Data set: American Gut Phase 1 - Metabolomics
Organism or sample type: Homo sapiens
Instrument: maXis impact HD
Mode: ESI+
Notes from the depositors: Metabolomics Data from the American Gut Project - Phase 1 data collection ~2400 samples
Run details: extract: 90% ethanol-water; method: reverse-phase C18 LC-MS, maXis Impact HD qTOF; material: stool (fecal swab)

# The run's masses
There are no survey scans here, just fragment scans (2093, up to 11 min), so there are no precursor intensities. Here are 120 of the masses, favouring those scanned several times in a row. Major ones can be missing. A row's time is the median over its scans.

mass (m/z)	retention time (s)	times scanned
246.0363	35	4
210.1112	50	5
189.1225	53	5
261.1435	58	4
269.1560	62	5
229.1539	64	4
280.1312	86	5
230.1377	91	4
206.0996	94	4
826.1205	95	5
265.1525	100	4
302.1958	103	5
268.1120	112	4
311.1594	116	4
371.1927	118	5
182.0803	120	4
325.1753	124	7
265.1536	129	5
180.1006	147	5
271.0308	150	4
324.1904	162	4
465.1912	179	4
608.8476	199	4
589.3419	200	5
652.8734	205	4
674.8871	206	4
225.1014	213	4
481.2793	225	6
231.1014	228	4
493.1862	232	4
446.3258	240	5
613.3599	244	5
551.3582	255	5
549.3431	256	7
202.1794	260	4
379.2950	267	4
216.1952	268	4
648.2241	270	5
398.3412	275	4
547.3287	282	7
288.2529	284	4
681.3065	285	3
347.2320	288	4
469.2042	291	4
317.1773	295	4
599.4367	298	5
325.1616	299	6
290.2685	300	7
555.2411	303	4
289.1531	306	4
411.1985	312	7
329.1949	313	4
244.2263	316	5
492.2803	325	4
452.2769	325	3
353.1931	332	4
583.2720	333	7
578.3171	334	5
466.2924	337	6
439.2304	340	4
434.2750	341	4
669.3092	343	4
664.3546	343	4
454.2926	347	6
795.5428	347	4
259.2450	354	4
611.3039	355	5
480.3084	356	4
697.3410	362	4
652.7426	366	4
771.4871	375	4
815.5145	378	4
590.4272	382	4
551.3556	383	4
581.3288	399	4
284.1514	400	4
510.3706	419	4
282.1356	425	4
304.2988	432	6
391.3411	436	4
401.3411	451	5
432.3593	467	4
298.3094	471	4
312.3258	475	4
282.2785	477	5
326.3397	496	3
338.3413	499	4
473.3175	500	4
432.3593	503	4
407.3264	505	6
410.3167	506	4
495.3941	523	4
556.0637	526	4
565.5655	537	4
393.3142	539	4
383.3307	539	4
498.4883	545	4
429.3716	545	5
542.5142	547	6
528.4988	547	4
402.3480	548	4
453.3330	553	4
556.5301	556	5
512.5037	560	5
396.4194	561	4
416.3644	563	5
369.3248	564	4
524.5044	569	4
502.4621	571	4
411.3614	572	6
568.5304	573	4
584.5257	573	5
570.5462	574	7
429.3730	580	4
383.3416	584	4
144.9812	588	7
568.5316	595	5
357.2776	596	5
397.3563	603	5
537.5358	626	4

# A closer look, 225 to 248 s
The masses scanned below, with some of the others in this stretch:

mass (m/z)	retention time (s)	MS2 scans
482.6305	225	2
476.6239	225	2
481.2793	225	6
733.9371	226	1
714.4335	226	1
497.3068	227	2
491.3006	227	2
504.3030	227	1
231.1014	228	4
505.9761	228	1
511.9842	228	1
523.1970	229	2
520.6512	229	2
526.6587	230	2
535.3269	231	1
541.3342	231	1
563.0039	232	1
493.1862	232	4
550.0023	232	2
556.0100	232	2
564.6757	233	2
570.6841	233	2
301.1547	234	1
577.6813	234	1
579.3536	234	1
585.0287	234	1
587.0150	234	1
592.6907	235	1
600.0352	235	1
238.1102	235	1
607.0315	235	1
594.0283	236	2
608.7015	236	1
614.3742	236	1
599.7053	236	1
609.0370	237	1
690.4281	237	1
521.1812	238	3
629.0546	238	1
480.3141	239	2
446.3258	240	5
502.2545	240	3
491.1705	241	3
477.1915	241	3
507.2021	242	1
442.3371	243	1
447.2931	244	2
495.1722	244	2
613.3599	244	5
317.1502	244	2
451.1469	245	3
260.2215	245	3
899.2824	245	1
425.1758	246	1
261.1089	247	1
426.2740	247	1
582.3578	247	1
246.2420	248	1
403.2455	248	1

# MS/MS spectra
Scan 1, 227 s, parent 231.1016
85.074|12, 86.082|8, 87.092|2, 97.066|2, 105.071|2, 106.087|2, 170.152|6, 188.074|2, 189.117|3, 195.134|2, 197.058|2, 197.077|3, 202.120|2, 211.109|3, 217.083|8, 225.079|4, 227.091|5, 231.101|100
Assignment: Ion formula probably C14H15O3+. A better scan would help confirm this.

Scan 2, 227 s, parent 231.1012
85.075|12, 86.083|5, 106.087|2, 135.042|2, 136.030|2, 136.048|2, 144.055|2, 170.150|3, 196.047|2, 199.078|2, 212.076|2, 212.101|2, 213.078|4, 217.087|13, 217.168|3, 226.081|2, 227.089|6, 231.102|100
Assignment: Ion formula probably C14H15O3+.

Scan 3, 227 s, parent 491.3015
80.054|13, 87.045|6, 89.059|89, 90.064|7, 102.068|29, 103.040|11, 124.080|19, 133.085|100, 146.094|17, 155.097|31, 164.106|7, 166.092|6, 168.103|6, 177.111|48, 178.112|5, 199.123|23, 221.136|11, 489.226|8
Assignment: Ion formula probably C28H43O7+. Another ion of the same compound would help confirm this. Estimated probability 0.51.
Annotated peaks:
87.045 C4H7O2+

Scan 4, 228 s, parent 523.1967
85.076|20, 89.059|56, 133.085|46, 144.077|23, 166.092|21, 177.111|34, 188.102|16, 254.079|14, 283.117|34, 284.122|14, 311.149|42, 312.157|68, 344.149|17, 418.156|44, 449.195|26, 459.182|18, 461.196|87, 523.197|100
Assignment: Losses from the precursor: CH2O2 + H2O to 459.182, C2H2O3 to 449.195. Low-mass fragments fit 89.059 C4H9O2+, 85.076 C4H9N2+. Possible markers: 89.059 (polyethylene glycol unit). Formula: undetermined. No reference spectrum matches.

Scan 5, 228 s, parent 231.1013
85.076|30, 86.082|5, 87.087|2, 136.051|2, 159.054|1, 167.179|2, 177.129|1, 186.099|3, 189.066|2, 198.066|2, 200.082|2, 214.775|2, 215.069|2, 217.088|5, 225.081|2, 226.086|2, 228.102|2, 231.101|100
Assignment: Ion formula probably C14H15O3+. A better scan would help confirm this.

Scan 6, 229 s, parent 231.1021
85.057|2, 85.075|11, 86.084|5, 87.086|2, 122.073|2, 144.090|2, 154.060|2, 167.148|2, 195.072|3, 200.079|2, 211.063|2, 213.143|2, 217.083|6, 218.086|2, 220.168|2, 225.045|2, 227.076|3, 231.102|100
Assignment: Ion formula probably C14H15O3+. A better scan would help confirm this.

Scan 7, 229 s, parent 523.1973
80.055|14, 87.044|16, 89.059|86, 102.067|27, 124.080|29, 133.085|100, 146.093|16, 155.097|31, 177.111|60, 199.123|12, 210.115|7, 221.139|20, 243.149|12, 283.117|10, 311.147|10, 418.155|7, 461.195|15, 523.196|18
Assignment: Low-mass fragments fit 89.059 C4H9O2+, 87.044 C4H7O2+. Possible markers: 89.059 (polyethylene glycol unit). Formula: undetermined. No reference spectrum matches.

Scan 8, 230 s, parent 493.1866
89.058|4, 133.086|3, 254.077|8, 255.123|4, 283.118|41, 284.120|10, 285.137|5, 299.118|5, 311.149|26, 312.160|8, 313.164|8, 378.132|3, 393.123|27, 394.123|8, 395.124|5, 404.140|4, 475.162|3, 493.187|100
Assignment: Ion formula probably C21H29N6O6S+. Estimated probability 0.50.
Annotated peaks:
493.187 C21H29N6O6S+ (precursor)
393.123 C17H21N4O5S+

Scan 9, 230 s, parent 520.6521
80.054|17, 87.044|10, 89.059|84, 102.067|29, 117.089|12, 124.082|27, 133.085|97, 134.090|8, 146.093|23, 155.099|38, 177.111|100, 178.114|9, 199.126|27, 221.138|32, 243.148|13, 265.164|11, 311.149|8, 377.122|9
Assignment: Low-mass fragments fit 89.059 C4H9O2+, 87.044 C4H7O2+. Possible markers: 89.059 (polyethylene glycol unit). Formula: undetermined. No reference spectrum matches.

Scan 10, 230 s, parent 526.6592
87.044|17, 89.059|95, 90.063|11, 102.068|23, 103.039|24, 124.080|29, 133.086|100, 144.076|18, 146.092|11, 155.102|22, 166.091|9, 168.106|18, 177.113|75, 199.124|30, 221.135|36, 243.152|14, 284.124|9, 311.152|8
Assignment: Low-mass fragments fit 89.059 C4H9O2+, 87.044 C4H7O2+. Possible markers: 89.059 (polyethylene glycol unit). Formula: undetermined. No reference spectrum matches.

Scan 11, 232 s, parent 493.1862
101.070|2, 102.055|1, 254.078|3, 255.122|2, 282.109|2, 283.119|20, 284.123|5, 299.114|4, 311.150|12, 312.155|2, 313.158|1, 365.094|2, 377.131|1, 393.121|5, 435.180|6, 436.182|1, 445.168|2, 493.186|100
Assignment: C21H29N6O6S+; most likely C21H28N6O6S as [M+H]+. No structure assigned. Estimated probability 0.96. Likely class: Benzene and substituted derivatives.
Annotated peaks:
493.186 C21H29N6O6S+ (precursor)
435.180 C19H27N6O4S+
393.121 C17H21N4O5S+
102.055 C4H8NO2+
101.070 C4H9N2O+

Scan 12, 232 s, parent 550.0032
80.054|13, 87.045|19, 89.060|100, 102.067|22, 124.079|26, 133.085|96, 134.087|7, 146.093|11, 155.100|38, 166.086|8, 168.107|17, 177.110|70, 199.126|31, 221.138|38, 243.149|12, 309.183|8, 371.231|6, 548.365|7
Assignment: Low-mass fragments fit 89.060 C4H9O2+, 87.045 C4H7O2+. Possible markers: 89.060 (polyethylene glycol unit). Formula: undetermined. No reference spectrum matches.

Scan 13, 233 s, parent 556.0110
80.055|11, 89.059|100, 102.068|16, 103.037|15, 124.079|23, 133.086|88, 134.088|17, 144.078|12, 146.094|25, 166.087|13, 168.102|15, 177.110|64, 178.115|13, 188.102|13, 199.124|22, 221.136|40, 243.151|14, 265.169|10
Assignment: Low-mass fragments fit 168.102 C9H14NO2+, 89.059 C4H9O2+. Possible markers: 89.059 (polyethylene glycol unit). Formula: undetermined. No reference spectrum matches.

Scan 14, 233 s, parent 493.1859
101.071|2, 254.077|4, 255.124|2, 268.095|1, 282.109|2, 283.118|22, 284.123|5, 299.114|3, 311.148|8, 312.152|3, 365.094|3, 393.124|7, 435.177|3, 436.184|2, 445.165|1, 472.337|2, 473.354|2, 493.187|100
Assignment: C21H29N6O6S+; most likely C21H28N6O6S as [M+H]+. No structure assigned. Estimated probability 0.95. Likely class: Benzene and substituted derivatives.
Annotated peaks:
493.187 C21H29N6O6S+ (precursor)
445.165 C20H25N6O4S+
435.177 C19H27N6O4S+
101.071 C4H9N2O+

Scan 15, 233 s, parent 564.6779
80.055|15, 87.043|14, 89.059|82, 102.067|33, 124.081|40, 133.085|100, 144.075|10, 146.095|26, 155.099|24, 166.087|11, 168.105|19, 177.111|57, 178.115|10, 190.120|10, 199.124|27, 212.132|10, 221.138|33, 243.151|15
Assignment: Low-mass fragments fit 89.059 C4H9O2+, 87.043 C4H7O2+. Possible markers: 89.059 (polyethylene glycol unit). Formula: undetermined. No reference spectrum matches.

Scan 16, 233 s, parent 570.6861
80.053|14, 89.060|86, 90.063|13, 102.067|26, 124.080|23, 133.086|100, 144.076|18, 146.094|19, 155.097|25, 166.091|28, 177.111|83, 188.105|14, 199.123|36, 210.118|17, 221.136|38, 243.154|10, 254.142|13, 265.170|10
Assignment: Low-mass fragments fit 89.060 C4H9O2+. Possible markers: 89.060 (polyethylene glycol unit). Formula: undetermined. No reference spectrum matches.

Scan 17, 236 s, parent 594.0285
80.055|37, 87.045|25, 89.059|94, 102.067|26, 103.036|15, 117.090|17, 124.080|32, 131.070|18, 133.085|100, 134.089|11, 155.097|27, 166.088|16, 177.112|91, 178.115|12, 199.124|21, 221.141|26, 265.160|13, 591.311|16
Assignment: Ion formula probably C25H20BrF3N3O4S+. Another ion of the same compound would help confirm this. Estimated probability 0.53.
Annotated peaks:
131.070 C6H11O3+
117.090 C6H13O2+
103.036 C5H5F2+

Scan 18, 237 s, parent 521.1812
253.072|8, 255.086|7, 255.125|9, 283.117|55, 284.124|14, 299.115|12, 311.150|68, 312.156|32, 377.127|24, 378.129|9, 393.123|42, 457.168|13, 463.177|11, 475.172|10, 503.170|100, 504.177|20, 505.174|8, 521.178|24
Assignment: Losses from the precursor: H2O to 503.170, CH2O2 to 475.172. Formula candidates: C30H25N4O5+ 0.48. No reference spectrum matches.

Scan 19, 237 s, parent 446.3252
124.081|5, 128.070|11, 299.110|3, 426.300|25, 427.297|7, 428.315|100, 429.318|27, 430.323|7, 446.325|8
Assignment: Composition C27H44NO4+; not identified further. Estimated probability 1.00.
Annotated peaks:
446.325 C27H44NO4+ (precursor)
428.315 C27H42NO3+
128.070 C6H10NO2+

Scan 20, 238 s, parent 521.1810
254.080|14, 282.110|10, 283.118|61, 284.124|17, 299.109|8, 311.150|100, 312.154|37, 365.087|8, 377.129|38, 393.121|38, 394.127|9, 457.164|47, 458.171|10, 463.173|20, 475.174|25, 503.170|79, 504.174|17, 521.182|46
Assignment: Losses from the precursor: H2O to 503.170, CH2O2 to 475.174, CH2O2 + H2O to 457.164. Formula candidates: C30H25N4O5+ 0.27. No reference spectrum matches.

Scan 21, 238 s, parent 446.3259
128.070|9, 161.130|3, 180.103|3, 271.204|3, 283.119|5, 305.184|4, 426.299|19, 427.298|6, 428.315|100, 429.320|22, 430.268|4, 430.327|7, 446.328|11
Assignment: Composition C27H44NO4+; not identified further. Estimated probability 1.00. Likely class: Steroids and steroid derivatives.
Annotated peaks:
446.328 C27H44NO4+ (precursor)
428.315 C27H42NO3+
128.070 C6H10NO2+

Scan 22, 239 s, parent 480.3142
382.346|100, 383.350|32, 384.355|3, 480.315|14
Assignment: C27H46NO4S+; most likely C27H45NO4S as [M+H]+. No structure assigned. Estimated probability 0.79. Likely class: Steroids and steroid derivatives.
Annotated peaks:
480.315 C27H46NO4S+ (precursor)
382.346 C27H44N+

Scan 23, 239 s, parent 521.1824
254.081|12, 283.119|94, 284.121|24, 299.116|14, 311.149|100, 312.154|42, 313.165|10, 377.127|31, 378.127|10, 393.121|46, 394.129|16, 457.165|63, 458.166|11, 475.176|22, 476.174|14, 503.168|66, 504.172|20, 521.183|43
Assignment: Losses from the precursor: H2O to 503.168, CH2O2 to 475.176, CH2O2 + H2O to 457.165. Formula candidates: C30H25N4O5+ 0.11. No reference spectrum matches.

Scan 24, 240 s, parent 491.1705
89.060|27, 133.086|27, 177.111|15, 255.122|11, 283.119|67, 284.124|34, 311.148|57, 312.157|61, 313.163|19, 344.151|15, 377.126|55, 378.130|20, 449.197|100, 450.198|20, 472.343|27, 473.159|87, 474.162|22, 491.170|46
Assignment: C21H27N6O6S+; most likely C21H26N6O6S as [M+H]+. No structure assigned. Estimated probability 0.95.
Annotated peaks:
491.170 C21H27N6O6S+ (precursor)
473.159 C21H25N6O5S+
377.126 C17H21N4O4S+

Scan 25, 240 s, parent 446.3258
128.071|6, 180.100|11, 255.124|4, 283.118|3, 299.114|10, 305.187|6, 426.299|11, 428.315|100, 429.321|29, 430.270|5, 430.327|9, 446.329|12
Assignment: Composition C27H44NO4+; not identified further. Estimated probability 1.00. Likely class: Steroids and steroid derivatives.
Annotated peaks:
446.329 C27H44NO4+ (precursor)
428.315 C27H42NO3+
180.100 C10H14NO2+
128.071 C6H10NO2+

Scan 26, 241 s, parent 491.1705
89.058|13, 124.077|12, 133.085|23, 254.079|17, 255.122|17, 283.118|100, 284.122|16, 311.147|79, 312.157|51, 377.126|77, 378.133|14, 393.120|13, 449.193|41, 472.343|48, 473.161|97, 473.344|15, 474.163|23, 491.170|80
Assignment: C21H27N6O6S+; most likely C21H26N6O6S as [M+H]+. No structure assigned. Estimated probability 0.96. Likely class: Benzene and substituted derivatives.
Annotated peaks:
491.170 C21H27N6O6S+ (precursor)
473.161 C21H25N6O5S+
377.126 C17H21N4O4S+

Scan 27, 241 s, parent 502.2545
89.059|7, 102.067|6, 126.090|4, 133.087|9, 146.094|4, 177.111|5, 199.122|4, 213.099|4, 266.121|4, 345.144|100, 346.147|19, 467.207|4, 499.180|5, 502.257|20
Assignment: Low-mass fragments fit 89.059 C4H9O2+. Formula candidates: C24H41NO8P+ 0.16. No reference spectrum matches.

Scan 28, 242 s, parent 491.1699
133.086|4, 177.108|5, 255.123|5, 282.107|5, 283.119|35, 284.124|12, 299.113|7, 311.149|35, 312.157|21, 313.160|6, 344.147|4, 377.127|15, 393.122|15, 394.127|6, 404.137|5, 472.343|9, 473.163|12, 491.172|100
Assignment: C21H27N6O6S+; most likely C21H26N6O6S as [M+H]+. No structure assigned. Estimated probability 0.95. Likely class: Benzene and substituted derivatives.
Annotated peaks:
491.172 C21H27N6O6S+ (precursor)
404.137 C18H22N5O4S+
393.122 C17H21N4O5S+
377.127 C17H21N4O4S+
282.107 C12H16N3O5+

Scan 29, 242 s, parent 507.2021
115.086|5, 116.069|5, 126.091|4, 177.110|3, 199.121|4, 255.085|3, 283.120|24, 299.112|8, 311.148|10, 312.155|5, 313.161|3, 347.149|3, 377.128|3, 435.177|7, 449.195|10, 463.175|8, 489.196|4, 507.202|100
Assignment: C22H31N6O6S+; most likely C22H30N6O6S as [M+H]+. No structure assigned. Estimated probability 0.75. Likely class: Benzene and substituted derivatives.
Candidates for C22H30N6O6S [M+H]+, with the chance of each:
20% CCCc1nc(C)c2c(=O)[nH]c(-c3cc(S(=O)(=O)NCCNC(=O)C(C)O)ccc3OCC)nn12 (in silico)
80% other
Annotated peaks:
507.202 C22H31N6O6S+ (precursor)
463.175 C20H27N6O5S+
449.195 C20H29N6O4S+
377.128 C17H21N4O4S+
199.121 C13H15N2+
126.091 C7H12NO+
115.086 C5H11N2O+

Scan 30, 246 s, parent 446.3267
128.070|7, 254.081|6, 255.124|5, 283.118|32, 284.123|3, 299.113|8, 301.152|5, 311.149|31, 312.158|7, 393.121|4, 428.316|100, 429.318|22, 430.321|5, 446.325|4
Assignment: Composition C27H44NO4+; not identified further. Estimated probability 0.94. Likely class: Steroids and steroid derivatives.
Annotated peaks:
446.325 C27H44NO4+ (precursor)
428.316 C27H42NO3+
128.070 C6H10NO2+

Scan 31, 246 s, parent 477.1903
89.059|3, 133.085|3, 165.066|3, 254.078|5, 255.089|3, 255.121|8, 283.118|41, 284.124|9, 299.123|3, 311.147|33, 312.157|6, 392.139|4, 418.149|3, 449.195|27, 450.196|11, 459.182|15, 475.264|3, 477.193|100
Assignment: Ion formula probably C21H29N6O5S+. Estimated probability 0.58.
Candidates for C21H28N6O5S [M+H]+, with the chance of each:
11% CCCc1nc(C)c2c(=O)[nH]c(-c3cc(S(=O)(=O)NCCNC(C)=O)ccc3OCC)nn12 (in silico)
89% other
Annotated peaks:
477.193 C21H29N6O5S+ (precursor)
459.182 C21H27N6O4S+
449.195 C20H29N6O4S+
418.149 C19H24N5O4S+
392.139 C17H22N5O4S+
299.123 C14H15N6O2+
165.066 C8H9N2O2+

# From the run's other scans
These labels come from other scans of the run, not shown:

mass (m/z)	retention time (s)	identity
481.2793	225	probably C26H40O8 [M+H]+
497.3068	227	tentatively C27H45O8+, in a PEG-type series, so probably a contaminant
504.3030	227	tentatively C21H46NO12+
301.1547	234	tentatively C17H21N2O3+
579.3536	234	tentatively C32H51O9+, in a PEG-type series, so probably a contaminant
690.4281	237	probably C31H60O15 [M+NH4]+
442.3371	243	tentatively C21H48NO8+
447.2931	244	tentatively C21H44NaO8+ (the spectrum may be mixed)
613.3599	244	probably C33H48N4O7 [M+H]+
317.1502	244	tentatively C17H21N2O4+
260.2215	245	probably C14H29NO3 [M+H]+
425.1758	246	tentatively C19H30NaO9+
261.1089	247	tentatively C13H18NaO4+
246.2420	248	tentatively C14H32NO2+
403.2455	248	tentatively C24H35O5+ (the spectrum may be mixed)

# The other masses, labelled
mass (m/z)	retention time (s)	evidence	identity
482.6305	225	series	probably a PEG-type polymer or detergent, one of a series with steps of C2H4O
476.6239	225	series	probably a PEG-type polymer or detergent, one of a series with steps of C2H4O
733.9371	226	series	probably a PEG-type polymer or detergent, one of a series with steps of C2H4O
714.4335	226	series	probably a PEG-type polymer or detergent, one of a series with steps of C2H4O
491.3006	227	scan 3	tentatively C28H43O7+, in a PEG-type series, so probably a contaminant
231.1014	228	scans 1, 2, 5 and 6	tentatively C14H15O3+
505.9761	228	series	probably a PEG-type polymer or detergent, one of a series with steps of C2H4O
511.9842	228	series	probably a PEG-type polymer or detergent, one of a series with steps of C2H4O
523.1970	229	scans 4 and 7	unknown
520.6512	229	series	probably a PEG-type polymer or detergent, one of a series with steps of C2H4O
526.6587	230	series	probably a PEG-type polymer or detergent, one of a series with steps of C2H4O
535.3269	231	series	probably a PEG-type polymer or detergent, one of a series with steps of C2H4O
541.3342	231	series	probably a PEG-type polymer or detergent, one of a series with steps of C2H4O
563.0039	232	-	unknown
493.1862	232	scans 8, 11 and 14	probably C21H28N6O6S [M+H]+
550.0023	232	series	probably a PEG-type polymer or detergent, one of a series with steps of C2H4O
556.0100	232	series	probably a PEG-type polymer or detergent, one of a series with steps of C2H4O
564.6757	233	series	probably a PEG-type polymer or detergent, one of a series with steps of C2H4O
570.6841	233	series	probably a PEG-type polymer or detergent, one of a series with steps of C2H4O
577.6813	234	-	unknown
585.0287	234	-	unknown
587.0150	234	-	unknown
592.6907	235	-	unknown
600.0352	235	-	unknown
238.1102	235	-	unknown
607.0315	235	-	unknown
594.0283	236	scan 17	tentatively C25H20BrF3N3O4S+
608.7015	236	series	probably a PEG-type polymer or detergent, one of a series with steps of C2H4O
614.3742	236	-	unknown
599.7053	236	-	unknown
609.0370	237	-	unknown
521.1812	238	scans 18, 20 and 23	unknown
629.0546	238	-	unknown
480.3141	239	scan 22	probably C27H45NO4S [M+H]+
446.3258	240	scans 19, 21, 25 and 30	C27H44NO4+
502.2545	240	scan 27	unknown
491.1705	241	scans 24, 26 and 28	probably C21H26N6O6S [M+H]+
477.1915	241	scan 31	tentatively C21H29N6O5S+
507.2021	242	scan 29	probably C22H30N6O6S [M+H]+
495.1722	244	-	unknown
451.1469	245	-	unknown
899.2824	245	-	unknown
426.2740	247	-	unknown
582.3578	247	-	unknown